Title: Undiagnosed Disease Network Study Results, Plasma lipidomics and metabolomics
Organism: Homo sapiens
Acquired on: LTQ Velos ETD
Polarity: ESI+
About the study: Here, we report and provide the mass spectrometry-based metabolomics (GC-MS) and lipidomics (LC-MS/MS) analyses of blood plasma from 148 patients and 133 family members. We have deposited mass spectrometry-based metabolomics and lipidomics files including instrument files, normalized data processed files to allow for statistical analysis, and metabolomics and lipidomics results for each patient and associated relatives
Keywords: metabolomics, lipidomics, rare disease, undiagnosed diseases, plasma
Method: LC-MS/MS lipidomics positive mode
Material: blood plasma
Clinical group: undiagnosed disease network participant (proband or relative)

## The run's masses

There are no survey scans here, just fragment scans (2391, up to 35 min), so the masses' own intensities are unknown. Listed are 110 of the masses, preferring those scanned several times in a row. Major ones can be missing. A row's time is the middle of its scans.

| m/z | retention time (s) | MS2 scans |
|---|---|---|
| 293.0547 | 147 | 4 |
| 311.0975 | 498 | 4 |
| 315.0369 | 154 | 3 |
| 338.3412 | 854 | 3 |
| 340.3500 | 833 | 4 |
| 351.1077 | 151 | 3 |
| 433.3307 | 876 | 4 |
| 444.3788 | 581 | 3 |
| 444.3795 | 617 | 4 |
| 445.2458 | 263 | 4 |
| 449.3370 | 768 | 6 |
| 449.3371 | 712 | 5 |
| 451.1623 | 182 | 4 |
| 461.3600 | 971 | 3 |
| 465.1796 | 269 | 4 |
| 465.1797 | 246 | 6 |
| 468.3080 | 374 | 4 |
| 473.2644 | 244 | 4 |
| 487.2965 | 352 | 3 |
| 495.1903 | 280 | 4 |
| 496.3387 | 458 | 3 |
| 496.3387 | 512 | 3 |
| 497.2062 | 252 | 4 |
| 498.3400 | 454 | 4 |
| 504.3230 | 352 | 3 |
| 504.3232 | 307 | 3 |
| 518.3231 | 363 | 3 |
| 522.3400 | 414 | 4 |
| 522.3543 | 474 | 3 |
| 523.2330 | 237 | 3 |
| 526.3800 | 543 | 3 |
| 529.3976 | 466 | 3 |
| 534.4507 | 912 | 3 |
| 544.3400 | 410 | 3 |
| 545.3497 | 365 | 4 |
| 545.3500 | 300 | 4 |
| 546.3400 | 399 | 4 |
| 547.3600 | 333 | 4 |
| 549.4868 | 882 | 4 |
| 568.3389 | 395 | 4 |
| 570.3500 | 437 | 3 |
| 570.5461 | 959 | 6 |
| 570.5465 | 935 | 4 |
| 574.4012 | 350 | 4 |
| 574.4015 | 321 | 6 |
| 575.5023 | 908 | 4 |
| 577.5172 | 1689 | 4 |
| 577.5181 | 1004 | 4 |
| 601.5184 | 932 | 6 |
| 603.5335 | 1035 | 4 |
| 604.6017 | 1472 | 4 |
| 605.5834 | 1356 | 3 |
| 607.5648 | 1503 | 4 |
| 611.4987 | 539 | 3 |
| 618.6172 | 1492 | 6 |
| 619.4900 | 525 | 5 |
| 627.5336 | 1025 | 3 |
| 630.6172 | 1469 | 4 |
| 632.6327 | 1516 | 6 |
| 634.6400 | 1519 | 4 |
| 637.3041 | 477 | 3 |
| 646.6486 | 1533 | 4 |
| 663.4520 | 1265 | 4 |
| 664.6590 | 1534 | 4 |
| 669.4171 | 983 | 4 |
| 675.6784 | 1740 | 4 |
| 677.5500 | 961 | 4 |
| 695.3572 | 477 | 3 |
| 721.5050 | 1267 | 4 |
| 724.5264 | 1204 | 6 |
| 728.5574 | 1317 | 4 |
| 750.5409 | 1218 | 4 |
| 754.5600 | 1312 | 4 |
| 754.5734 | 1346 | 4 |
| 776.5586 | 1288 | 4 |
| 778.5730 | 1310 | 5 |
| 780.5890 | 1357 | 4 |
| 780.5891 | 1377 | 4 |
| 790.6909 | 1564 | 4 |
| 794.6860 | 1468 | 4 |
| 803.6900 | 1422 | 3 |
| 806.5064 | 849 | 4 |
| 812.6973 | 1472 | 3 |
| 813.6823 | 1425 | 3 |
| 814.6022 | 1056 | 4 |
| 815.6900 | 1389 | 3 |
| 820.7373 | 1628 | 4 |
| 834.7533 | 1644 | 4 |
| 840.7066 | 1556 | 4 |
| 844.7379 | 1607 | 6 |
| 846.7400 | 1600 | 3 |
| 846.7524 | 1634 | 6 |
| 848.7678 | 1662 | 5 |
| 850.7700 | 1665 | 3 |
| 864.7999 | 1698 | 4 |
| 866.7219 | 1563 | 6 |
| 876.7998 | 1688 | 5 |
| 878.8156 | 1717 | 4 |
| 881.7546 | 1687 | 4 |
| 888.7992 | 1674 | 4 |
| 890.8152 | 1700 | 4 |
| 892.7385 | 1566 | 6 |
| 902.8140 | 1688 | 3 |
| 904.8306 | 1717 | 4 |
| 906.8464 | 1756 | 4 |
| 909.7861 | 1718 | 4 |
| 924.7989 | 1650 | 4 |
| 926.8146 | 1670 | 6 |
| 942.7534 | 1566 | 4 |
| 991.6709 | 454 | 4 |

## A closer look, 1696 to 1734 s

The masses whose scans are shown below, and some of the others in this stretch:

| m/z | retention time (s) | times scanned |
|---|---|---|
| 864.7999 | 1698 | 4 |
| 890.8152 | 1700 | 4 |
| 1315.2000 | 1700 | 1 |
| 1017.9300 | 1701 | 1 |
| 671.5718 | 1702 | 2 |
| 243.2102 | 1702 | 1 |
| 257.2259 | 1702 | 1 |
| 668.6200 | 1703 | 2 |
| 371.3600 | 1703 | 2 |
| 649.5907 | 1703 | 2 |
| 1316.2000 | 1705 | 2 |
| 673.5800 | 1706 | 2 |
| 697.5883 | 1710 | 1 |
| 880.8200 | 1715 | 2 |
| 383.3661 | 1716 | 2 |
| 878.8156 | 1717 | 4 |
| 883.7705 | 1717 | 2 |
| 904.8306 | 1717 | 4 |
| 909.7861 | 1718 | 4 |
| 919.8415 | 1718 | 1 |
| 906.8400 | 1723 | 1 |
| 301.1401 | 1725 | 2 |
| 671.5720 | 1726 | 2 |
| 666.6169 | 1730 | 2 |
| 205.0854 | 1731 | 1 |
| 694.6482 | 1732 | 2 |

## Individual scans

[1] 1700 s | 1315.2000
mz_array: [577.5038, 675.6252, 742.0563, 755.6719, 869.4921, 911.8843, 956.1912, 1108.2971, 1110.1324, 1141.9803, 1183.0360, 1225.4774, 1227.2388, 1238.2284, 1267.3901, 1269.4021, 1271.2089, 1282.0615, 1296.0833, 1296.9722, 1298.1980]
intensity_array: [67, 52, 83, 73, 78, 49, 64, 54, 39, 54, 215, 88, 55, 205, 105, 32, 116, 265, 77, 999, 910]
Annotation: Best ion formula, uncertain: C90H156NO4+. This ion alone may not settle the call.

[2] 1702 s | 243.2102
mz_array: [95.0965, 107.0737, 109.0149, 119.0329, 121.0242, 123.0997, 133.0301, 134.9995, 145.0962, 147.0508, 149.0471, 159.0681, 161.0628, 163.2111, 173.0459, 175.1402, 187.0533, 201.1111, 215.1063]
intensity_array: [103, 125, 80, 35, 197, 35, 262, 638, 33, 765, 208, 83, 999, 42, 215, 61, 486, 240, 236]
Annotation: The ion is C18H27+. A better scan would help confirm this. Some main peaks are unassigned, so the spectrum may be mixed.

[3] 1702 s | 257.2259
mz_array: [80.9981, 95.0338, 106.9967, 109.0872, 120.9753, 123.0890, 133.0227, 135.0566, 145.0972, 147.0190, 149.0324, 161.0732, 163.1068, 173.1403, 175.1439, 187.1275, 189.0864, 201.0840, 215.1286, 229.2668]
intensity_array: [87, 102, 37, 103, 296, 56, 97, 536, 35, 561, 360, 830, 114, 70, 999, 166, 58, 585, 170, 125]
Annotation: The ion is C19H29+. A better scan would help confirm this. Some main peaks are unassigned, so the spectrum may be mixed.

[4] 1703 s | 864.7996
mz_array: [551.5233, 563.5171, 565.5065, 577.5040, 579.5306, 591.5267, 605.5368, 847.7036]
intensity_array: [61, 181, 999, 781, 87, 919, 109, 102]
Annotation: Best ion formula, uncertain: C54H106NO6+. A better scan would help confirm this.

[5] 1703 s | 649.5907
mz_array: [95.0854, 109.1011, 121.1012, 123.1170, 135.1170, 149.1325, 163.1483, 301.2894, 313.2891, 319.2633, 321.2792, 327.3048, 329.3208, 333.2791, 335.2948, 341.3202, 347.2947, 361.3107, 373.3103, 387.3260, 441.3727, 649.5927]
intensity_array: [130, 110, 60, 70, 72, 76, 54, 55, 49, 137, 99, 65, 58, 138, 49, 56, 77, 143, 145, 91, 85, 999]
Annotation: Best ion formula, uncertain: C45H77O2+.
Peaks: 95.0854 C7H11+ | 109.1011 C8H13+ | 121.1012 C9H13+ | 123.1170 C9H15+ | 135.1170 C10H15+ | 149.1325 C11H17+ | 163.1483 C12H19+ | 301.2894 C22H37+ | 313.2891 C23H37+ | 319.2633 C21H35O2+ | 321.2792 C21H37O2+ | 327.3048 C24H39+ | 329.3208 C24H41+ | 333.2791 C22H37O2+ | 335.2948 C22H39O2+ | 341.3202 C25H41+ | 347.2947 C23H39O2+ | 361.3107 C24H41O2+ | 373.3103 C25H41O2+ | 387.3260 C26H43O2+ | 441.3727 C30H49O2+ | 649.5927 precursor

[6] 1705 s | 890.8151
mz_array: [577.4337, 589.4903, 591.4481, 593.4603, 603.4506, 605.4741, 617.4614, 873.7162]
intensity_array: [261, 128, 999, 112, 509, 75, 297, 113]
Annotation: Best ion formula, uncertain: C56H108NO6+. Some main peaks are unassigned, so the spectrum may be mixed.

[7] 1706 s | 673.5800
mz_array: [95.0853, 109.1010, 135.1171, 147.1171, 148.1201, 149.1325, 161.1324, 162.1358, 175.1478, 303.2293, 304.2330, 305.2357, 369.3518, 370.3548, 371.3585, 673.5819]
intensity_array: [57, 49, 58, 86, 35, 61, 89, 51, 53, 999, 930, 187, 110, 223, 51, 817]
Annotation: Best ion formula, uncertain: C45H76NaO2+. What was isolated is the M+2 isotope of that ion.

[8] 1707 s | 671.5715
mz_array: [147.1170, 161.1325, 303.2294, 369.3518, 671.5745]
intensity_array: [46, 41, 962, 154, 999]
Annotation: Tentatively the lipid CE 18:2 (C45H76O2, [M+Na]+).
Peaks: 147.1170 C11H15+ | 161.1325 C12H17+ | 303.2294 C18H32NaO2+ | 369.3518 C27H45+ | 671.5745 precursor

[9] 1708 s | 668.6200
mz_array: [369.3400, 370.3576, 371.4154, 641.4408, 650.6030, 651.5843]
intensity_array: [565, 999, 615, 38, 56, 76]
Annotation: Best ion formula, uncertain: C41H82NO5+. A better scan would help confirm this.

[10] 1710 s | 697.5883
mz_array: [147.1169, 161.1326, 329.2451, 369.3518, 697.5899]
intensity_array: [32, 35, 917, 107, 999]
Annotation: C47H78NaO2+; most likely C47H78O2 as [M+Na]+. No structure assigned. Likely class: Steroids and steroid derivatives.
Peaks: 329.2451 C20H34NaO2+ | 369.3518 C27H45+ | 697.5899 precursor

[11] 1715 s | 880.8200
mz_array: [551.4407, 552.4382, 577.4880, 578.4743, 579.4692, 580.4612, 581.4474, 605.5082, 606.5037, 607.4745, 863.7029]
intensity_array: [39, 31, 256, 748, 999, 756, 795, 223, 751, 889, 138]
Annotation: Best ion formula, uncertain: C55H108NO6+. What was isolated is the M+2 isotope of that ion.

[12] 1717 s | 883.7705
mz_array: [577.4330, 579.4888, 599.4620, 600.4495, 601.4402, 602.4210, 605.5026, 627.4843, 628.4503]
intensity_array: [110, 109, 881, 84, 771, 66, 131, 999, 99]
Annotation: The ion is C55H104NaO6+. A better scan would help confirm this.

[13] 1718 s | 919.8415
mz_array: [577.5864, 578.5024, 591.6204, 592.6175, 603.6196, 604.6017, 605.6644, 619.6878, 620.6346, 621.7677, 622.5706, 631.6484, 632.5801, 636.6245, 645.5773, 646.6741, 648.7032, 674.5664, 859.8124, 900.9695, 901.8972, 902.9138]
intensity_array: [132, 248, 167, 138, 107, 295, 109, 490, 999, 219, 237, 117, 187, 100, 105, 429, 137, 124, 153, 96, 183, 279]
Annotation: Best ion formula, uncertain: C57H111N2O6+. This ion alone may not settle the call.
Peaks: 578.5024 C35H66N2O4+• | 591.6204 C39H79N2O+ | 603.6196 C40H79N2O+ | 604.6017 C40H78NO2+ | 619.6878 C42H87N2+ | 620.6346 C41H82NO2+ | 631.6484 C42H83N2O+ | 632.5801 C37H78NO6+ | 645.5773 C37H77N2O6+ | 648.7032 C44H90NO+ | 859.8124 C56H107O5+ (CH4N2O lost)

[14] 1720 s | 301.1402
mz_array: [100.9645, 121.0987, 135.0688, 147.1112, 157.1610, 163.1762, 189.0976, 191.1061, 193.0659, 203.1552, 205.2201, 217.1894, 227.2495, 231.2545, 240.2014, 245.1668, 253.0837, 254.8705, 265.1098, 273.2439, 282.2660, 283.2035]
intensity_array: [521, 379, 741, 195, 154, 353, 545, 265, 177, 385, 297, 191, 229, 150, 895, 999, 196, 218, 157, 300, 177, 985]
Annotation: The ion is C16H22NaO4+. A better scan would help confirm this.

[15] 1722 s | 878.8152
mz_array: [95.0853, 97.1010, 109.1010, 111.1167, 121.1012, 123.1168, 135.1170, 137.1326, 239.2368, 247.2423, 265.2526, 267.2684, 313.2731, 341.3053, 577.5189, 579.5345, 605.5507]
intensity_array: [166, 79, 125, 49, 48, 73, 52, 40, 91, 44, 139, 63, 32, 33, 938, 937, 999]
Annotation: [M+NH4]+ of TG 52:1, C55H104O6 (rule-based lipid annotation). Only the total of carbons and double bonds is known.
Peaks: 95.0853 C7H11+ | 97.1010 C7H13+ | 109.1010 C8H13+ | 111.1167 C8H15+ | 121.1012 C9H13+ | 123.1168 C9H15+ | 135.1170 C10H15+ | 239.2368 C16H31O+ | 247.2423 C18H31+ | 265.2526 C18H33O+ | 267.2684 C18H35O+ | 577.5189 C37H69O4+ | 579.5345 C37H71O4+ | 605.5507 C39H73O4+

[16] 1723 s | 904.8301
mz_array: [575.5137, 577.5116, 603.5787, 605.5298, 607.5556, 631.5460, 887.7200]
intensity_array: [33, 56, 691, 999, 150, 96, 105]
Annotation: Best ion formula, uncertain: C57H110NO6+. Some main peaks are unassigned, so the spectrum may be mixed.

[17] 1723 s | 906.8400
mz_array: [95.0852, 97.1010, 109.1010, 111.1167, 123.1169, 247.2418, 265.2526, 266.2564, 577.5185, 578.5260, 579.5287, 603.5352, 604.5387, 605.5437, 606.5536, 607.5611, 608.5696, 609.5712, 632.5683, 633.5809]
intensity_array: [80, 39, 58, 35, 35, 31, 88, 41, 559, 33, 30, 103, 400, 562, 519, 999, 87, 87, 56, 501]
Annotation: Best ion formula, uncertain: C57H110NO6+. What was isolated is the M+2 isotope of that ion.

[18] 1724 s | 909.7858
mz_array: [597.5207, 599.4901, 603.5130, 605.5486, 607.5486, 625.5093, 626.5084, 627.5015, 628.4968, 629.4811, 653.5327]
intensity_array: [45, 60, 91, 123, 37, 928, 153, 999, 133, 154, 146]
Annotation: The ion is C57H106NaO6+. A better scan would help confirm this.

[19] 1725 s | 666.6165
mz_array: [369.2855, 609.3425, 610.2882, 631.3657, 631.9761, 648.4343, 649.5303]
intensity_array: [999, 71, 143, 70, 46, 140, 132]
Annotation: Best ion formula, uncertain: C45H80NO2+. A better scan would help confirm this. Some main peaks are unassigned, so the spectrum may be mixed.

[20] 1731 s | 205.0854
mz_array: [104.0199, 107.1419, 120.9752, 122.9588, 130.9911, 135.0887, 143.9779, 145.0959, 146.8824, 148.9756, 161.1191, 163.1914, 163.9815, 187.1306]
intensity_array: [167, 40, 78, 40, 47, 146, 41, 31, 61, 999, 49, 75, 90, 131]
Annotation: The ion is C12H13O3+. A better scan would help confirm this. Some main peaks are unassigned, so the spectrum may be mixed.

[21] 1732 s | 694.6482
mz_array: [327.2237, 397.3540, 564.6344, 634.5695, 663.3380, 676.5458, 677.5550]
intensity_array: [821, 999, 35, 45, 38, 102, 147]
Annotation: Best ion formula, uncertain: C47H84NO2+. A better scan would help confirm this. Some main peaks are unassigned, so the spectrum may be mixed.

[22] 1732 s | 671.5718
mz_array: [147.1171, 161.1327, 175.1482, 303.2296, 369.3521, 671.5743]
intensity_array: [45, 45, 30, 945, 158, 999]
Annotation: Tentatively the lipid CE 18:2 (C45H76O2, [M+Na]+).
Peaks: 147.1171 C11H15+ | 161.1327 C12H17+ | 303.2296 C18H32NaO2+ | 369.3521 C27H45+ | 671.5743 precursor

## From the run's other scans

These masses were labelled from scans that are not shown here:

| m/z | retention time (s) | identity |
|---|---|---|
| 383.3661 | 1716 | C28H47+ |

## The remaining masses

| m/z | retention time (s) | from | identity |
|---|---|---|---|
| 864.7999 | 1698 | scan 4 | tentatively C54H106NO6+ |
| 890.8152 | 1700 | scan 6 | tentatively C56H108NO6+ (the spectrum may be mixed) |
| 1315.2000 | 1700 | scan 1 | tentatively C90H156NO4+ |
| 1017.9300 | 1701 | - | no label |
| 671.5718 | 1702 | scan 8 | tentatively CE 18:2, C45H76O2 [M+Na]+ |
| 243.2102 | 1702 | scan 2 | probably C18H27+ (the spectrum may be mixed) |
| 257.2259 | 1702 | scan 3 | probably C19H29+ (the spectrum may be mixed) |
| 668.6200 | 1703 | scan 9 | tentatively C41H82NO5+ |
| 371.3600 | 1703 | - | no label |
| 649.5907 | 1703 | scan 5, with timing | probably [M+H]+ of the molecule that gives 671.5718 (tentatively CE 18:2) |
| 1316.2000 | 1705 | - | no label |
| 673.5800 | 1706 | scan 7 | perhaps an isotope peak of C45H76NaO2+ |
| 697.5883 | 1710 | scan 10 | probably C47H78O2 [M+Na]+ |
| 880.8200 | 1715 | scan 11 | perhaps an isotope peak of C55H108NO6+ |
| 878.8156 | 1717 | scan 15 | TG 52:1, C55H104O6 [M+NH4]+ |
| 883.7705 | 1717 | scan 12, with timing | probably [M+Na]+ of the molecule that gives 878.8156 (TG 52:1) |
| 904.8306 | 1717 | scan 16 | tentatively C57H110NO6+ (the spectrum may be mixed) |
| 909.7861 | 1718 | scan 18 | probably C57H106NaO6+ |
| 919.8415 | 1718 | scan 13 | tentatively C57H111N2O6+ |
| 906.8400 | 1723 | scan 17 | perhaps an isotope peak of C57H110NO6+ |
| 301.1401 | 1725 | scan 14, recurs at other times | probably C16H22NaO4+ (perhaps background, or a peak's tail) |
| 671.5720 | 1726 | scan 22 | tentatively CE 18:2, C45H76O2 [M+Na]+ |
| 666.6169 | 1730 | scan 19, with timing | probably [M+NH4]+ of the molecule that gives 671.5720 (tentatively CE 18:2) |
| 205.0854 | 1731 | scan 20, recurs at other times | probably C12H13O3+ (the spectrum may be mixed) (perhaps background, or a peak's tail) |
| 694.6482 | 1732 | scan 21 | tentatively C47H84NO2+ (the spectrum may be mixed) |

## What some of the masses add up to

- At 1702 s, 2 masses probably come from one molecule, tentatively CE 18:2 (C45H76O2): 671.5718 [M+Na]+ and 649.5907 [M+H]+.
- At 1717 s, 2 masses probably come from one molecule, TG 52:1 (C55H104O6): 878.8156 [M+NH4]+ and 883.7705 [M+Na]+.
- At 1726 s, 2 masses probably come from one molecule, tentatively CE 18:2 (C45H76O2): 671.5720 [M+Na]+ and 666.6169 [M+NH4]+.